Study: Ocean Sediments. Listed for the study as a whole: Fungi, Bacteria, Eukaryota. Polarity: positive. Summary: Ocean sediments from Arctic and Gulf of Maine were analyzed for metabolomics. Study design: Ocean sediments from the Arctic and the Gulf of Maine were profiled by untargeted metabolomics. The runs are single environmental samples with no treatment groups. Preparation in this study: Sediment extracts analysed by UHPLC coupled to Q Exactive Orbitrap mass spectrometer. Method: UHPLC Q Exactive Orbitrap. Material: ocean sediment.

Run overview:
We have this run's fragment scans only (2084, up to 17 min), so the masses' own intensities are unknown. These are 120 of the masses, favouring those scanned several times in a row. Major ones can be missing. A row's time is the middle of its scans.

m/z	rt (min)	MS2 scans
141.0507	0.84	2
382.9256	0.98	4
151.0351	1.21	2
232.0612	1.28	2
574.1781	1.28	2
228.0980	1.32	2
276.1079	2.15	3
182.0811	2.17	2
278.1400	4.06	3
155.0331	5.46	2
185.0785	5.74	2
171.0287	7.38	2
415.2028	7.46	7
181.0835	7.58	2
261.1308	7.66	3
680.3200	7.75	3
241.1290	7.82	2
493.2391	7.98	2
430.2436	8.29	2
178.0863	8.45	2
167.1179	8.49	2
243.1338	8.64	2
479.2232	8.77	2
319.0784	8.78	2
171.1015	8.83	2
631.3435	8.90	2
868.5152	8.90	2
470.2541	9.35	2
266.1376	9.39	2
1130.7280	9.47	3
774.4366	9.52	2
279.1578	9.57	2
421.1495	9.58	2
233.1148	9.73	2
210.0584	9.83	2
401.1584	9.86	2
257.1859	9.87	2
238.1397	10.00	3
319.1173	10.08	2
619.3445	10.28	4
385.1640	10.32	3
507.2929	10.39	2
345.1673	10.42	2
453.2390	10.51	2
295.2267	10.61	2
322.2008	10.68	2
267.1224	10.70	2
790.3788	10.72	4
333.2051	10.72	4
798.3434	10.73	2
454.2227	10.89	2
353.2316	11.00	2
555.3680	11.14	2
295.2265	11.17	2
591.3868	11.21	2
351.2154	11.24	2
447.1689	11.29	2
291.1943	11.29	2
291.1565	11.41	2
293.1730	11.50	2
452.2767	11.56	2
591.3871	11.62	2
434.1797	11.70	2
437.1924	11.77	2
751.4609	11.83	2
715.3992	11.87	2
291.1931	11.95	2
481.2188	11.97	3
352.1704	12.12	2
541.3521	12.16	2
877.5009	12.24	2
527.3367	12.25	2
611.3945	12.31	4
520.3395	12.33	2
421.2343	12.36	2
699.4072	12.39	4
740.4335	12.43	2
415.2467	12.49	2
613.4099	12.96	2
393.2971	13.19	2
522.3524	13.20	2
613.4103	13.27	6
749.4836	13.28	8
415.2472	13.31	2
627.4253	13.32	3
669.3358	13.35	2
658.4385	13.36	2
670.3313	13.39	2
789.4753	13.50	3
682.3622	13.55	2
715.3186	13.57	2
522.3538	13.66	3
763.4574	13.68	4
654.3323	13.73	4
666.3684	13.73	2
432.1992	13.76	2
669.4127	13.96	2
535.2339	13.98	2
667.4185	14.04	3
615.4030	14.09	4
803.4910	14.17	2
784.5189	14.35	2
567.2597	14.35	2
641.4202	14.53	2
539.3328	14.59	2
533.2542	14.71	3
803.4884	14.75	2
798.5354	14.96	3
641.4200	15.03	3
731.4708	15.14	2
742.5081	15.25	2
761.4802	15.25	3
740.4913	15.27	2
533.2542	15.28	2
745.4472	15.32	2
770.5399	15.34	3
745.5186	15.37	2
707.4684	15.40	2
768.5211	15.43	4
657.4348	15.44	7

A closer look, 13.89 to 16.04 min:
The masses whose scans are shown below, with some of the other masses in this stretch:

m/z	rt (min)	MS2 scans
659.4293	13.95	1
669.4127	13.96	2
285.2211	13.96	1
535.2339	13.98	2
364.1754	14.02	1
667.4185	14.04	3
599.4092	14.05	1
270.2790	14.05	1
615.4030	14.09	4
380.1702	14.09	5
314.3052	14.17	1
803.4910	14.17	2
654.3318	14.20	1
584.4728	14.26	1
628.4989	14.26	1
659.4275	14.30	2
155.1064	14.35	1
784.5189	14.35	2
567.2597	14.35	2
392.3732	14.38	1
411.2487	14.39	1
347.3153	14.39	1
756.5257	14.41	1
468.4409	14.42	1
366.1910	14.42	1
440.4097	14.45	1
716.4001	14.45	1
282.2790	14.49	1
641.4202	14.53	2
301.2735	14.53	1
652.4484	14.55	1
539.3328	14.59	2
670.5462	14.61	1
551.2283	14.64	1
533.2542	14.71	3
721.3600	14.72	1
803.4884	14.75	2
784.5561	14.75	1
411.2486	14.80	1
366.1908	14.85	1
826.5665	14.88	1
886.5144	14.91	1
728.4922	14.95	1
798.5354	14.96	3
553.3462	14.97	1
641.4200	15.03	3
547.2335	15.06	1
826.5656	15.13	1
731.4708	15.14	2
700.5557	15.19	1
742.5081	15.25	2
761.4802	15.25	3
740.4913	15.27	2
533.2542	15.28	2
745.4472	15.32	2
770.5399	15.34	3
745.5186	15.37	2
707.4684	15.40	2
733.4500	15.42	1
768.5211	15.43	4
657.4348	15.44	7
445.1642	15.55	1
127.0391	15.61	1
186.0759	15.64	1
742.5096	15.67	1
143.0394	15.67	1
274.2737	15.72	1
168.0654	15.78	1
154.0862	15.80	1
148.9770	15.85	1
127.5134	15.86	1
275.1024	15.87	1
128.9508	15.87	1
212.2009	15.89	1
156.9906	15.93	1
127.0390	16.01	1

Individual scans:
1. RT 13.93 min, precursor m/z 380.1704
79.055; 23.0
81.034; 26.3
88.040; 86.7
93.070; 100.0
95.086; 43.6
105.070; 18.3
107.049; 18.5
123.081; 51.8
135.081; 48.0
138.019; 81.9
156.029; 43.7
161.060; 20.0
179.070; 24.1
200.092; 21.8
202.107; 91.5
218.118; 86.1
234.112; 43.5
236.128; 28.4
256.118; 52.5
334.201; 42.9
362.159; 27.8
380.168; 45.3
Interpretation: Ion C19H26NO7+, likely [M+H]+ of C19H25NO7; structure open.
Peak formulas, by exact mass: 380.168 = C19H26NO7+ precursor; 256.118 = C12H18NO5+; 236.128 = C13H18NO3+; 234.112 = C13H16NO3+; 218.118 = C13H16NO2+; 202.107 = C9H16NO4+; 200.092 = C9H14NO4+; 179.070 = C10H11O3+; 161.060 = C10H9O2+; 156.029 = C6H6NO4+; 138.019 = C6H4NO3+; 135.081 = C9H11O+; 123.081 = C8H11O+; 107.049 = C7H7O+; 105.070 = C8H9+; 95.086 = C7H11+; 93.070 = C7H9+; 88.040 = C3H6NO2+; 81.034 = C5H5O+; 79.055 = C6H7+

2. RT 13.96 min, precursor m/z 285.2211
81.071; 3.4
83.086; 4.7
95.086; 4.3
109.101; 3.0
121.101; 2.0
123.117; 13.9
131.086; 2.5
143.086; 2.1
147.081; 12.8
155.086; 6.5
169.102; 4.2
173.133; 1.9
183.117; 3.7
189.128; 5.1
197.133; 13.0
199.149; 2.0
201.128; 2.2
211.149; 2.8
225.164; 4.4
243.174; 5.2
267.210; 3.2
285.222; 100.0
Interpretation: Ion C20H29O+, likely [M+H]+ of C20H28O; structure open.
Chance of each structure for C20H28O [M+H]+: 7-Dehydroabietanone, CC(C)c1ccc2c(c1)C(=O)CC1C(C)(C)CCCC21C: 0.49; something else: 0.51
Peak formulas, by exact mass: 285.222 = C20H29O+ precursor; 243.174 = C17H23O+; 225.164 = C17H21+; 211.149 = C16H19+; 201.128 = C14H17O+; 199.149 = C15H19+; 197.133 = C15H17+; 189.128 = C13H17O+; 183.117 = C14H15+; 173.133 = C13H17+; 169.102 = C13H13+; 155.086 = C12H11+; 147.081 = C10H11O+; 143.086 = C11H11+; 131.086 = C10H11+; 123.117 = C9H15+; 121.101 = C9H13+; 109.101 = C8H13+; 95.086 = C7H11+; 83.086 = C6H11+; 81.071 = C6H9+

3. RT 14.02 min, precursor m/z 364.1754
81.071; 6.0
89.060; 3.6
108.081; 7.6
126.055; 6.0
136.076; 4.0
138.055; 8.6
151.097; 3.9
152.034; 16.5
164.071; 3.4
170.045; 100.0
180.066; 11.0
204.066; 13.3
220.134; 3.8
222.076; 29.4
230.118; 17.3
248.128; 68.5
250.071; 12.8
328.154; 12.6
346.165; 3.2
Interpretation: Ion C19H26NO6+, likely [M+H]+ of C19H25NO6; structure open.
Peak formulas, by exact mass: 328.154 = C19H22NO4+; 250.071 = C12H12NO5+; 248.128 = C14H18NO3+; 230.118 = C14H16NO2+; 222.076 = C11H12NO4+; 204.066 = C11H10NO3+; 180.066 = C9H10NO3+; 170.045 = C7H8NO4+; 152.034 = C7H6NO3+; 138.055 = C7H8NO2+; 126.055 = C6H8NO2+; 108.081 = C7H10N+; 81.071 = C6H9+

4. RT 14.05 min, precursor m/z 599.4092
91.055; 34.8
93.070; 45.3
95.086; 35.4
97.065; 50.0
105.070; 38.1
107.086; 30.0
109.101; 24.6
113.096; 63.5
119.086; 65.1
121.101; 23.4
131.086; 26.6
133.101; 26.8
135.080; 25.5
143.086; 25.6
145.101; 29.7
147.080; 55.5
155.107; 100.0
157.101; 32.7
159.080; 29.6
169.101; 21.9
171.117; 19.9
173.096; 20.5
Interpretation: The ion is C40H55O4+.
Peak formulas, by exact mass: 173.096 = C12H13O+; 171.117 = C13H15+; 169.101 = C13H13+; 159.080 = C11H11O+; 157.101 = C12H13+; 155.107 = C9H15O2+; 147.080 = C10H11O+; 145.101 = C11H13+; 143.086 = C11H11+; 135.080 = C9H11O+; 133.101 = C10H13+; 131.086 = C10H11+; 121.101 = C9H13+; 119.086 = C9H11+; 113.096 = C7H13O+; 109.101 = C8H13+; 107.086 = C8H11+; 105.070 = C8H9+; 97.065 = C6H9O+; 95.086 = C7H11+; 93.070 = C7H9+; 91.055 = C7H7+

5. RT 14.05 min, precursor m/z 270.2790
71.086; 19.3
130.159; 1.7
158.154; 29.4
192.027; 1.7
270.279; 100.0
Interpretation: Ion C17H36NO+, likely [M+H]+ of C17H35NO; structure open.
Chance of each structure for C17H35NO [M+H]+: 7-methyl-N-octyloctanamide, CCCCCCCCNC(=O)CCCCCC(C)C: 0.20; N-octylnonanamide, CCCCCCCCNC(=O)CCCCCCCC: 0.08; Capsi-amide, CC(=O)NCCCCCCCCCCCCC(C)C: 0.03; something else: 0.69
Peak formulas, by exact mass: 270.279 = C17H36NO+ precursor; 158.154 = C9H20NO+; 130.159 = C8H20N+; 71.086 = C5H11+

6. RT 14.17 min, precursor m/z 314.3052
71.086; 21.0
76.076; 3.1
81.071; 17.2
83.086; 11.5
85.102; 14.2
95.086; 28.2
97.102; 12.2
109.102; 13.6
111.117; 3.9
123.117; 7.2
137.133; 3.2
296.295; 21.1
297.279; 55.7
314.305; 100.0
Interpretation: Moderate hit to Heptadecanoyl Ethanolamide, CCCCCCCCCCCCCCCCC(=O)NCCO; C19H39NO2 as [M+H]+. The formula is firmer than the structure. Chain, branch and double-bond positions are not determined.
Peak formulas, by exact mass: 314.305 = C19H40NO2+ precursor; 297.279 = C19H37O2+; 296.295 = C19H38NO+; 123.117 = C9H15+; 111.117 = C8H15+; 109.102 = C8H13+; 97.102 = C7H13+; 95.086 = C7H11+; 85.102 = C6H13+; 83.086 = C6H11+; 81.071 = C6H9+

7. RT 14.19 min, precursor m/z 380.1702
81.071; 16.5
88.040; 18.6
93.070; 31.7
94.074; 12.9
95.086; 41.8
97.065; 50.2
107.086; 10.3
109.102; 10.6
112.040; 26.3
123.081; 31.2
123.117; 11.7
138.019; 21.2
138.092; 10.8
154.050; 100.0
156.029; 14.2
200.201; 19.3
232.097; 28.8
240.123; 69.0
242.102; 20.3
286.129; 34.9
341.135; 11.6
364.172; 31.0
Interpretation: Ion C19H26NO7+, likely [M+H]+ of C19H25NO7; structure open.
Peak formulas, by exact mass: 286.129 = C13H20NO6+; 242.102 = C11H16NO5+; 240.123 = C12H18NO4+; 232.097 = C13H14NO3+; 156.029 = C6H6NO4+; 154.050 = C7H8NO3+; 138.092 = C8H12NO+; 138.019 = C6H4NO3+; 123.117 = C9H15+; 123.081 = C8H11O+; 112.040 = C5H6NO2+; 109.102 = C8H13+; 107.086 = C8H11+; 97.065 = C6H9O+; 95.086 = C7H11+; 93.070 = C7H9+; 88.040 = C3H6NO2+; 81.071 = C6H9+

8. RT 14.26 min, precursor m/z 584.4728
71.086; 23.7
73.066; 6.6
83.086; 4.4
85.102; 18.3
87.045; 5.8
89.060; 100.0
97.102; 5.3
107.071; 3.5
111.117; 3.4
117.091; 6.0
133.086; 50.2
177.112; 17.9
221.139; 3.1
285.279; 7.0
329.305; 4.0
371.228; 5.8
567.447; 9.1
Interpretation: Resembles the [M+NH4]+ spectrum of Polidocanol (CCCCCCCCCCCCOCCOCCOCCOCCOCCOCCOCCOCCOCCO, m/z 600.4681); the precursor differs by -O. Ion C30H66NO9+, neutral C30H62O9. Reads as one oxygen fewer (a deoxy form). The formula is firmer than the structure.
Peak formulas, by exact mass: 567.447 = C30H63O9+; 371.228 = C16H35O9+; 285.279 = C18H37O2+; 221.139 = C10H21O5+; 177.112 = C8H17O4+; 133.086 = C6H13O3+; 117.091 = C6H13O2+; 111.117 = C8H15+; 107.071 = C4H11O3+; 97.102 = C7H13+; 89.060 = C4H9O2+; 87.045 = C4H7O2+; 85.102 = C6H13+; 83.086 = C6H11+; 73.066 = C4H9O+; 71.086 = C5H11+

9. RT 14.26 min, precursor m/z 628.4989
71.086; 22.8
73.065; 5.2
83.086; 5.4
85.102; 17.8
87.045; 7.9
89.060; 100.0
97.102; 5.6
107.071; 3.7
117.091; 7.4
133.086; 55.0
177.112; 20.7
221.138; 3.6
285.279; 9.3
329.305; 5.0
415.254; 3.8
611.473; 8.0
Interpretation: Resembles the [M+NH4]+ spectrum of Polidocanol (CCCCCCCCCCCCOCCOCCOCCOCCOCCOCCOCCOCCOCCO, m/z 600.4681); the precursor differs by +C2H4. Ion C32H70NO10+, neutral C32H66O10. Most simply C2H4 more (chain two carbons longer, or two methyls), position undetermined.
Peak formulas, by exact mass: 611.473 = C32H67O10+; 415.254 = C18H39O10+; 329.305 = C20H41O3+; 285.279 = C18H37O2+; 221.138 = C10H21O5+; 177.112 = C8H17O4+; 133.086 = C6H13O3+; 117.091 = C6H13O2+; 107.071 = C4H11O3+; 97.102 = C7H13+; 89.060 = C4H9O2+; 87.045 = C4H7O2+; 85.102 = C6H13+; 83.086 = C6H11+; 73.065 = C4H9O+; 71.086 = C5H11+

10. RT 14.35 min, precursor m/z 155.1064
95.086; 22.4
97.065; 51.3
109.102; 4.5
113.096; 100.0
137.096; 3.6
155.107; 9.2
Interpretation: The ion is C9H15O2+.
Peak formulas, by exact mass: 155.107 = C9H15O2+ precursor; 113.096 = C7H13O+; 109.102 = C8H13+; 97.065 = C6H9O+; 95.086 = C7H11+

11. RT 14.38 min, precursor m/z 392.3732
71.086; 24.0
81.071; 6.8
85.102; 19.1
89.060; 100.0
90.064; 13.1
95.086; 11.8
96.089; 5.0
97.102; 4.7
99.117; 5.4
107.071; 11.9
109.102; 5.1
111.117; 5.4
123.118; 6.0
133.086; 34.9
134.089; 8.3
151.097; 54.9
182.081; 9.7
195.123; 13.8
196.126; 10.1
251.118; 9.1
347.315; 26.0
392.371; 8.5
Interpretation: Ion C22H50NO4+, likely [M+NH4]+ of C22H46O4; structure open.
Chance of each structure for C22H46O4 [M+NH4]+: 2-[2-(2-hexadecoxyethoxy)ethoxy]ethanol, CCCCCCCCCCCCCCCCOCCOCCOCCO: 0.50; something else: 0.50
Peak formulas, by exact mass: 392.371 = C22H50NO4+ precursor; 347.315 = C20H43O4+; 151.097 = C6H15O4+; 123.118 = C9H15+; 111.117 = C8H15+; 109.102 = C8H13+; 107.071 = C4H11O3+; 99.117 = C7H15+; 97.102 = C7H13+; 95.086 = C7H11+; 85.102 = C6H13+; 81.071 = C6H9+; 71.086 = C5H11+

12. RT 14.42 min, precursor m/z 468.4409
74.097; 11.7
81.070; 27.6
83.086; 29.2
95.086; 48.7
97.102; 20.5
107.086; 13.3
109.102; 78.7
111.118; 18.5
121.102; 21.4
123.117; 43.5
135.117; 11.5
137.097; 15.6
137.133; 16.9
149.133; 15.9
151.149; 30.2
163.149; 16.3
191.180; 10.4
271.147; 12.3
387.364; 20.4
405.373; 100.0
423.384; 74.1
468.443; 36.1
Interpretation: The ion is C29H58NO3+.
Peak formulas, by exact mass: 468.443 = C29H58NO3+ precursor; 423.384 = C27H51O3+; 405.373 = C27H49O2+; 387.364 = C27H47O+; 191.180 = C14H23+; 163.149 = C12H19+; 151.149 = C11H19+; 149.133 = C11H17+; 137.133 = C10H17+; 137.097 = C9H13O+; 135.117 = C10H15+; 123.117 = C9H15+; 121.102 = C9H13+; 111.118 = C8H15+; 109.102 = C8H13+; 107.086 = C8H11+; 97.102 = C7H13+; 95.086 = C7H11+; 83.086 = C6H11+; 81.070 = C6H9+

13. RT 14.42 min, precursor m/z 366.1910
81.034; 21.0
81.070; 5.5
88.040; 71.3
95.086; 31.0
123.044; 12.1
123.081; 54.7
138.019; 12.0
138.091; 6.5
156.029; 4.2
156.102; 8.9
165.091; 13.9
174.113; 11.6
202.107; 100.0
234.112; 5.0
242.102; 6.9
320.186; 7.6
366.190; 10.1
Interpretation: The ion is C19H28NO6+.
Peak formulas, by exact mass: 366.190 = C19H28NO6+ precursor; 320.186 = C18H26NO4+; 242.102 = C11H16NO5+; 234.112 = C13H16NO3+; 202.107 = C9H16NO4+; 174.113 = C8H16NO3+; 165.091 = C10H13O2+; 156.102 = C8H14NO2+; 156.029 = C6H6NO4+; 138.091 = C8H12NO+; 138.019 = C6H4NO3+; 123.081 = C8H11O+; 123.044 = C7H7O2+; 95.086 = C7H11+; 88.040 = C3H6NO2+; 81.070 = C6H9+; 81.034 = C5H5O+

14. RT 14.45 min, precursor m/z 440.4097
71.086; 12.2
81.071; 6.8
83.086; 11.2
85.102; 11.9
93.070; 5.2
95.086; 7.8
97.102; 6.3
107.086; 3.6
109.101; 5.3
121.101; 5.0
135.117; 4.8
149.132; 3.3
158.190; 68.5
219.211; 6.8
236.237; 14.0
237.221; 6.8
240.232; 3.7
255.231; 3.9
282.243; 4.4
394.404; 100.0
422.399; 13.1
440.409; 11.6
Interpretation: Ion C27H54NO3+, likely [M+H]+ of C27H53NO3; structure open.
Peak formulas, by exact mass: 440.409 = C27H54NO3+ precursor; 422.399 = C27H52NO2+; 394.404 = C26H52NO+; 282.243 = C17H32NO2+; 237.221 = C16H29O+; 236.237 = C16H30N+; 219.211 = C16H27+; 158.190 = C10H24N+; 135.117 = C10H15+; 121.101 = C9H13+; 109.101 = C8H13+; 97.102 = C7H13+; 95.086 = C7H11+; 93.070 = C7H9+; 85.102 = C6H13+; 83.086 = C6H11+; 81.071 = C6H9+; 71.086 = C5H11+

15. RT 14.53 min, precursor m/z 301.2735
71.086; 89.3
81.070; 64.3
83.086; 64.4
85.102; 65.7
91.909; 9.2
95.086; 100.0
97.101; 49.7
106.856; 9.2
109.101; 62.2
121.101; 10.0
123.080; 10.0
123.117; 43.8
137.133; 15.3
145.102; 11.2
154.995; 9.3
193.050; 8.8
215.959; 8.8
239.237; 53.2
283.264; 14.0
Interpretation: Ion C18H37O3+, likely [M+H]+ of C18H36O3; structure open.
Chance of each structure for C18H36O3 [M+H]+: 2-Hydroxyethyl palmitate, CCCCCCCCCCCCCCCC(=O)OCCO: 0.50; 2-hydroxypropyl pentadecanoate, CCCCCCCCCCCCCCC(=O)OCC(C)O: 0.04; something else: 0.46
Peak formulas, by exact mass: 283.264 = C18H35O2+; 239.237 = C16H31O+; 137.133 = C10H17+; 123.117 = C9H15+; 121.101 = C9H13+; 109.101 = C8H13+; 97.101 = C7H13+; 95.086 = C7H11+; 85.102 = C6H13+; 83.086 = C6H11+; 81.070 = C6H9+; 71.086 = C5H11+

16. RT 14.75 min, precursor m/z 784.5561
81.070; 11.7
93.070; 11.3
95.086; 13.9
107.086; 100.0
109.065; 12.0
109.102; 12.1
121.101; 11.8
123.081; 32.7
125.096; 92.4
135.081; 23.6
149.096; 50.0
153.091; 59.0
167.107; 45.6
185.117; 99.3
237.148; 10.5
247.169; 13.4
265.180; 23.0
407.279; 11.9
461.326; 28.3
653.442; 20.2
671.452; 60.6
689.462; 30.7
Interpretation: Ion C43H78NO11+, likely [M+NH4]+ of C43H74O11; structure open.
Peak formulas, by exact mass: 689.462 = C40H65O9+; 671.452 = C40H63O8+; 653.442 = C40H61O7+; 461.326 = C28H45O5+; 265.180 = C16H25O3+; 247.169 = C16H23O2+; 237.148 = C14H21O3+; 185.117 = C10H17O3+; 167.107 = C10H15O2+; 153.091 = C9H13O2+; 149.096 = C10H13O+; 135.081 = C9H11O+; 125.096 = C8H13O+; 123.081 = C8H11O+; 121.101 = C9H13+; 109.102 = C8H13+; 109.065 = C7H9O+; 107.086 = C8H11+; 95.086 = C7H11+; 93.070 = C7H9+; 81.070 = C6H9+

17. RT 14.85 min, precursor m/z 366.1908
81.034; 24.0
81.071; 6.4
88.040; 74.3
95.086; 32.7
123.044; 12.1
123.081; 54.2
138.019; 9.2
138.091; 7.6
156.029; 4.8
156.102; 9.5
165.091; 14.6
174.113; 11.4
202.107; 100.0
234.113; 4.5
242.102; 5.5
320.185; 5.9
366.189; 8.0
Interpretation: Ion C19H28NO6+, likely [M+H]+ of C19H27NO6; structure open.
Chance of each structure for C19H27NO6 [M+H]+: Harzianic acid, CCCC=CC=CC(O)=C1C(=O)C(CC(O)(C(=O)O)C(C)C)N(C)C1=O: 0.33; something else: 0.67
Peak formulas, by exact mass: 366.189 = C19H28NO6+ precursor; 242.102 = C11H16NO5+; 234.113 = C13H16NO3+; 202.107 = C9H16NO4+; 174.113 = C8H16NO3+; 165.091 = C10H13O2+; 156.102 = C8H14NO2+; 156.029 = C6H6NO4+; 138.091 = C8H12NO+; 138.019 = C6H4NO3+; 123.081 = C8H11O+; 123.044 = C7H7O2+; 95.086 = C7H11+; 88.040 = C3H6NO2+; 81.071 = C6H9+; 81.034 = C5H5O+

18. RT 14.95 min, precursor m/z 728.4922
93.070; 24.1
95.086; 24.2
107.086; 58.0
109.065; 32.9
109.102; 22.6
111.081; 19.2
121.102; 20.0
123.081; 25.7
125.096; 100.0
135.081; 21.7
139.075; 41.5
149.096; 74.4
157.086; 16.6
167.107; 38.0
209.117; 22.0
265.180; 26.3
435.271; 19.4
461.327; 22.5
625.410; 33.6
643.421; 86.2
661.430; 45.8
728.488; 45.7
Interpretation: Ion C39H70NO11+, likely [M+NH4]+ of C39H66O11; structure open.
Peak formulas, by exact mass: 728.488 = C39H70NO11+ precursor; 643.421 = C38H59O8+; 625.410 = C38H57O7+; 461.327 = C28H45O5+; 265.180 = C16H25O3+; 209.117 = C12H17O3+; 167.107 = C10H15O2+; 157.086 = C8H13O3+; 149.096 = C10H13O+; 139.075 = C8H11O2+; 135.081 = C9H11O+; 125.096 = C8H13O+; 123.081 = C8H11O+; 121.102 = C9H13+; 111.081 = C7H11O+; 109.102 = C8H13+; 109.065 = C7H9O+; 107.086 = C8H11+; 95.086 = C7H11+; 93.070 = C7H9+

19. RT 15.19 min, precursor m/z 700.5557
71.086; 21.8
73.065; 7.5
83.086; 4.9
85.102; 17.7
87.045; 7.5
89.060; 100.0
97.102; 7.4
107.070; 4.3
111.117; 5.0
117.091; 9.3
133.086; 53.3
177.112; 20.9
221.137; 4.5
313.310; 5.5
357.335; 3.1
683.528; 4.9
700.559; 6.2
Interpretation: Ion C36H78NO11+, likely [M+NH4]+ of C36H74O11; structure open.
Chance of each structure for C36H74O11 [M+NH4]+: CCCCCCCCCCCCCCCCOCCOCCOCCOCCOCCOCCOCCOCCOCCOCCO: 0.50; something else: 0.50
Peak formulas, by exact mass: 700.559 = C36H78NO11+ precursor; 313.310 = C20H41O2+; 177.112 = C8H17O4+; 133.086 = C6H13O3+; 117.091 = C6H13O2+; 111.117 = C8H15+; 107.070 = C4H11O3+; 97.102 = C7H13+; 89.060 = C4H9O2+; 87.045 = C4H7O2+; 85.102 = C6H13+; 83.086 = C6H11+; 73.065 = C4H9O+; 71.086 = C5H11+

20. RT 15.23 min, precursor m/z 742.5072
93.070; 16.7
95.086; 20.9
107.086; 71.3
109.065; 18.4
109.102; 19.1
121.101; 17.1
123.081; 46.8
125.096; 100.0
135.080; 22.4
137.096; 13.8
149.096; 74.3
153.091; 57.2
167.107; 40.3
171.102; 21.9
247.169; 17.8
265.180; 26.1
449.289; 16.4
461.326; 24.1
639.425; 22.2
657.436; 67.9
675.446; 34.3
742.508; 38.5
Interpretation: [M+NH4]+ of C40H68O11: Nigericin, COC1CC(CC2CCC(C)C(C(C)C(=O)O)O2)OC2(OC(C)(C3CCC(C)(C4OC(C5OC(O)(CO)C(C)CC5C)CC4C)O3)CC2C)C1C, or an isomer much like it.
Chance of each structure for C40H68O11 [M+NH4]+: Nigericin, COC1CC(CC2CCC(C)C(C(C)C(=O)O)O2)OC2(OC(C)(C3CCC(C)(C4OC(C5OC(O)(CO)C(C)CC5C)CC4C)O3)CC2C)C1C: 0.40; Abierixin, COC1CC(CC(O)CCC(C)C=C(C)C(=O)O)OC2(OC(C)(C3CCC(C)(C4OC(C5OC(O)(CO)C(C)CC5C)CC4C)O3)CC2C)C1C: 0.12; CC1CC(C)C(O)(CO)OC1C1CC(C)C(C2(C)CCC(C3(C)CC(C)C4(OC(CC5CCC(C)C(C(C)C(=O)O)O5)CC(CO)C4C)O3)O2)O1: 0.04; something else: 0.44
Peak formulas, by exact mass: 742.508 = C40H72NO11+ precursor; 657.436 = C39H61O8+; 639.425 = C39H59O7+; 265.180 = C16H25O3+; 247.169 = C16H23O2+; 171.102 = C9H15O3+; 167.107 = C10H15O2+; 153.091 = C9H13O2+; 149.096 = C10H13O+; 137.096 = C9H13O+; 135.080 = C9H11O+; 125.096 = C8H13O+; 123.081 = C8H11O+; 121.101 = C9H13+; 109.102 = C8H13+; 109.065 = C7H9O+; 107.086 = C8H11+; 95.086 = C7H11+; 93.070 = C7H9+

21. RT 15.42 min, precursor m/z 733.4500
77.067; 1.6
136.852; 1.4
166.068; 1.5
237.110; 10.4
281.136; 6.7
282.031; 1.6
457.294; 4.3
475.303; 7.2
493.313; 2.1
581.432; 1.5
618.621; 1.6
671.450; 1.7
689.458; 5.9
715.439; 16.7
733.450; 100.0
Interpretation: Ion C39H66NaO11+, likely [M+Na]+ of C39H66O11; structure open.
Chance of each structure for C39H66O11 [M+Na]+: O-Demethylabierixin, CC(=CC(C)C(=O)O)CCC(O)CC1CC(O)C(C)C2(O1)OC(C)(C1CCC(C)(C3OC(C4OC(O)(CO)C(C)CC4C)CC3C)O1)CC2C: 0.19; CC1CC(C)C(O)(CO)OC1C1CC(C)C(C2(C)CCC(C3(C)CC(C)C4(OC(CC5CCC(C)C(C(C)C(=O)O)O5)CC(O)C4C)O3)O2)O1 (in silico): 0.14; something else: 0.67
Peak formulas, by exact mass: 733.450 = C39H66NaO11+ precursor; 715.439 = C39H64NaO10+; 671.450 = C38H64NaO8+; 457.294 = C26H42NaO5+; 237.110 = C11H18NaO4+

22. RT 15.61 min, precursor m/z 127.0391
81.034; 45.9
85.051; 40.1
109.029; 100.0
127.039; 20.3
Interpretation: The ion is C6H7O3+.
Peak formulas, by exact mass: 127.039 = C6H7O3+ precursor; 109.029 = C6H5O2+; 81.034 = C5H5O+

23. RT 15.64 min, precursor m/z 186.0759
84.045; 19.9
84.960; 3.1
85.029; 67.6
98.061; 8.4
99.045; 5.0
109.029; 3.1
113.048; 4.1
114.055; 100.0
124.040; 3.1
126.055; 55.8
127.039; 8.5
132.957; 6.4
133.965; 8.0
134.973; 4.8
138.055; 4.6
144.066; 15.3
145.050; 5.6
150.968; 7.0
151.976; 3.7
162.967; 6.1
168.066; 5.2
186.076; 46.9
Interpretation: The ion is C8H12NO4+.
Peak formulas, by exact mass: 186.076 = C8H12NO4+ precursor; 168.066 = C8H10NO3+; 145.050 = C6H9O4+; 144.066 = C6H10NO3+; 138.055 = C7H8NO2+; 127.039 = C6H7O3+; 126.055 = C6H8NO2+; 114.055 = C5H8NO2+; 99.045 = C5H7O2+; 98.061 = C5H8NO+; 85.029 = C4H5O2+; 84.045 = C4H6NO+

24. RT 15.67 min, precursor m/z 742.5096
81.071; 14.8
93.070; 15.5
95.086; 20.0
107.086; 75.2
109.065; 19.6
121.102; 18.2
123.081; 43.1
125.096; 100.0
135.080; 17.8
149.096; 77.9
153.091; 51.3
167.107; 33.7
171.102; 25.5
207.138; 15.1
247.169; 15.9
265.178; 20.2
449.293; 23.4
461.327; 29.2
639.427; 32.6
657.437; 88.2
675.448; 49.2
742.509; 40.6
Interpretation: [M+NH4]+ of C40H68O11: Nigericin, COC1CC(CC2CCC(C)C(C(C)C(=O)O)O2)OC2(OC(C)(C3CCC(C)(C4OC(C5OC(O)(CO)C(C)CC5C)CC4C)O3)CC2C)C1C, or an isomer much like it.
Chance of each structure for C40H68O11 [M+NH4]+: Nigericin, COC1CC(CC2CCC(C)C(C(C)C(=O)O)O2)OC2(OC(C)(C3CCC(C)(C4OC(C5OC(O)(CO)C(C)CC5C)CC4C)O3)CC2C)C1C: 0.40; Abierixin, COC1CC(CC(O)CCC(C)C=C(C)C(=O)O)OC2(OC(C)(C3CCC(C)(C4OC(C5OC(O)(CO)C(C)CC5C)CC4C)O3)CC2C)C1C: 0.12; CC1CC(C)C(O)(CO)OC1C1CC(C)C(C2(C)CCC(C3(C)CC(C)C4(OC(CC5CCC(C)C(C(C)C(=O)O)O5)CC(CO)C4C)O3)O2)O1: 0.04; something else: 0.44
Peak formulas, by exact mass: 742.509 = C40H72NO11+ precursor; 675.448 = C39H63O9+; 657.437 = C39H61O8+; 639.427 = C39H59O7+; 461.327 = C28H45O5+; 247.169 = C16H23O2+; 207.138 = C13H19O2+; 171.102 = C9H15O3+; 167.107 = C10H15O2+; 153.091 = C9H13O2+; 149.096 = C10H13O+; 135.080 = C9H11O+; 125.096 = C8H13O+; 123.081 = C8H11O+; 121.102 = C9H13+; 109.065 = C7H9O+; 107.086 = C8H11+; 95.086 = C7H11+; 93.070 = C7H9+; 81.071 = C6H9+

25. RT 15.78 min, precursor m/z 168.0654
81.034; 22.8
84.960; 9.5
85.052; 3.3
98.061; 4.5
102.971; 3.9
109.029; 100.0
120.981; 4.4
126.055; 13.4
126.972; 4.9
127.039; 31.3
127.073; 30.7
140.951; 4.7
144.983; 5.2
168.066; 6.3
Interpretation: The ion is C8H10NO3+.
Peak formulas, by exact mass: 168.066 = C8H10NO3+ precursor; 127.039 = C6H7O3+; 126.055 = C6H8NO2+; 109.029 = C6H5O2+; 98.061 = C5H8NO+; 81.034 = C5H5O+

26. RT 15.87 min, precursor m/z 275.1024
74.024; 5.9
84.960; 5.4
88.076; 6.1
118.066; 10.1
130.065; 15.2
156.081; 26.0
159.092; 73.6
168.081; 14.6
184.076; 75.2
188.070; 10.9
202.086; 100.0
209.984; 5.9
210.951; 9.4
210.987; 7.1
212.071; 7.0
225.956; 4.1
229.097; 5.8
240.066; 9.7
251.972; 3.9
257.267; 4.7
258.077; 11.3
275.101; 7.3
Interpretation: Formula C14H14N2O4 ([M+H]+), rings plus double bonds: 9. No structure assigned.
Peak formulas, by exact mass: 275.101 = C14H15N2O4+ precursor; 258.077 = C14H12NO4+; 240.066 = C14H10NO3+; 212.071 = C13H10NO2+; 202.086 = C12H12NO2+; 188.070 = C11H10NO2+; 184.076 = C12H10NO+; 168.081 = C12H10N+; 159.092 = C10H11N2+; 156.081 = C11H10N+; 130.065 = C9H8N+; 118.066 = C8H8N+; 88.076 = C4H10NO+; 74.024 = C2H4NO2+

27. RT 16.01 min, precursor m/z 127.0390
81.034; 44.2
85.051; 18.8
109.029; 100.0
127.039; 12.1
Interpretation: The ion is C6H7O3+.
Peak formulas, by exact mass: 127.039 = C6H7O3+ precursor; 109.029 = C6H5O2+; 81.034 = C5H5O+

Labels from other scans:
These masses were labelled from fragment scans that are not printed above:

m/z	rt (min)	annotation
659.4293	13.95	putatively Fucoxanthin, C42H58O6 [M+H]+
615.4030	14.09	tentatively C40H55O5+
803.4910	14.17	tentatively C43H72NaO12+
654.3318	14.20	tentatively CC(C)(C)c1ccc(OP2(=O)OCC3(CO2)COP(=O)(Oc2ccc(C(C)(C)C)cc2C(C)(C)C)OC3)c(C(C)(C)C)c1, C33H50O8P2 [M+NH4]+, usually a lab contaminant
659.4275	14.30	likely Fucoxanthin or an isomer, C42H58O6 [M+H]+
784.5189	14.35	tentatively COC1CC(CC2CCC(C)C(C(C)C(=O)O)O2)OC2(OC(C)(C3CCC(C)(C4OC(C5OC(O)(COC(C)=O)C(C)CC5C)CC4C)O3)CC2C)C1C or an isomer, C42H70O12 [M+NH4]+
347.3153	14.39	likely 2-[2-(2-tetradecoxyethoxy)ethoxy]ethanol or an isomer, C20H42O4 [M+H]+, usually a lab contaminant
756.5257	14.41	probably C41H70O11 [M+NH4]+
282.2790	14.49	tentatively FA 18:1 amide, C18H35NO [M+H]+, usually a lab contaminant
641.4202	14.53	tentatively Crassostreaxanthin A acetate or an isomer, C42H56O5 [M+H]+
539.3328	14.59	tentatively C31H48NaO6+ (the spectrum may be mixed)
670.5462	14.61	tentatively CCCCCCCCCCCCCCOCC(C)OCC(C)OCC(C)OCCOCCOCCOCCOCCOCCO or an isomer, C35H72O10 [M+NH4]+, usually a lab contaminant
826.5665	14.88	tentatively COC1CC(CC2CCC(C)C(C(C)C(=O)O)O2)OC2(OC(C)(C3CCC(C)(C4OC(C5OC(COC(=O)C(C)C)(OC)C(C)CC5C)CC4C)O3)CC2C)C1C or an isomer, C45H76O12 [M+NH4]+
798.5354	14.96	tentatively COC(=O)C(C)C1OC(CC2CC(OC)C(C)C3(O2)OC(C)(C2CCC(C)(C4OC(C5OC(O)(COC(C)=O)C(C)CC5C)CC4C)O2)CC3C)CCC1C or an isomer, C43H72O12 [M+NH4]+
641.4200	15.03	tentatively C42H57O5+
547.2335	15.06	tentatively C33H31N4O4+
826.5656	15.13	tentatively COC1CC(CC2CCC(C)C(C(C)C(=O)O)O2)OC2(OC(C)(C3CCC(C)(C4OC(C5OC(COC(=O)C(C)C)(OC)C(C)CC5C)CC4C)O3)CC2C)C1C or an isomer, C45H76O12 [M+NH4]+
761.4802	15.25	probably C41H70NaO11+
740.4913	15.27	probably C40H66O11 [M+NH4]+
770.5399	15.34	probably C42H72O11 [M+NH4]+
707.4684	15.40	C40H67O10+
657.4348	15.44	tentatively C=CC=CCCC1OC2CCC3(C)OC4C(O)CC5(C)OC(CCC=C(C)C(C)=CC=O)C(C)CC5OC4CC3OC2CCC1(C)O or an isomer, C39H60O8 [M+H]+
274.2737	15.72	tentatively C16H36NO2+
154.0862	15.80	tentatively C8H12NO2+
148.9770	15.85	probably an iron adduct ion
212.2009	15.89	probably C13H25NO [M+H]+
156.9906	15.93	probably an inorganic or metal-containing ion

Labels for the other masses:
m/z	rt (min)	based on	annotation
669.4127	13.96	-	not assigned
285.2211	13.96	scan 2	probably C20H28O [M+H]+
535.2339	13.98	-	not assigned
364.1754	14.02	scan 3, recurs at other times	probably C19H25NO6 [M+H]+ (perhaps background, or a peak's tail)
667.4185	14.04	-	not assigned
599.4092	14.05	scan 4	C40H55O4+
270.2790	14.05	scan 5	probably C17H35NO [M+H]+
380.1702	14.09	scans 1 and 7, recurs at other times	probably C19H25NO7 [M+H]+ (perhaps background, or a peak's tail)
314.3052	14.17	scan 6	tentatively Heptadecanoyl Ethanolamide or an isomer, C19H39NO2 [M+H]+
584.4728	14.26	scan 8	probably C30H62O9 [M+NH4]+
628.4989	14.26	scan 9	probably C32H66O10 [M+NH4]+
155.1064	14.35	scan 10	C9H15O2+
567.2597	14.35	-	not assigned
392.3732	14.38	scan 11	probably C22H46O4 [M+NH4]+
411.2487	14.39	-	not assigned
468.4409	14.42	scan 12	C29H58NO3+
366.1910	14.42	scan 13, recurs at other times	C19H28NO6+ (perhaps background, or a peak's tail)
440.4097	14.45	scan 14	probably C27H53NO3 [M+H]+
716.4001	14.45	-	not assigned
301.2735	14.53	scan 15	probably C18H36O3 [M+H]+
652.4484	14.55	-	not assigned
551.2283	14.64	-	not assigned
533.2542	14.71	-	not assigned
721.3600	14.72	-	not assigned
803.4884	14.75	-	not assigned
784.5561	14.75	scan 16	probably C43H74O11 [M+NH4]+
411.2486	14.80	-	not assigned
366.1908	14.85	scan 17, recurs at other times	probably C19H27NO6 [M+H]+ (perhaps background, or a peak's tail)
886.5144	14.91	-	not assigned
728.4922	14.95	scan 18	probably C39H66O11 [M+NH4]+
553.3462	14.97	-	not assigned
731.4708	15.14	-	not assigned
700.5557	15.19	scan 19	probably C36H74O11 [M+NH4]+
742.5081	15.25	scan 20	Nigericin or an isomer, C40H68O11 [M+NH4]+
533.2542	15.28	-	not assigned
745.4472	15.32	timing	probably [M+Na]+ of the molecule that gives 740.4913 (C40H66O11)
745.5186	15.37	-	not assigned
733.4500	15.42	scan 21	probably C39H66O11 [M+Na]+
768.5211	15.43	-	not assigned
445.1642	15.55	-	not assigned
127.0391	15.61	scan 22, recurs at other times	C6H7O3+ (perhaps background, or a peak's tail)
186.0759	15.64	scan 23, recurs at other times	C8H12NO4+ (perhaps background, or a peak's tail)
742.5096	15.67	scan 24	Nigericin or an isomer, C40H68O11 [M+NH4]+
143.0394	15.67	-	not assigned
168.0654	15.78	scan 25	C8H10NO3+
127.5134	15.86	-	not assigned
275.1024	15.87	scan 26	probably C14H14N2O4 [M+H]+
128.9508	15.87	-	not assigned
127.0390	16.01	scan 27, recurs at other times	C6H7O3+ (perhaps background, or a peak's tail)

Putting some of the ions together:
- At 15.27 min, 2 masses probably come from one molecule, C40H66O11: 740.4913 [M+NH4]+ and 745.4472 [M+Na]+.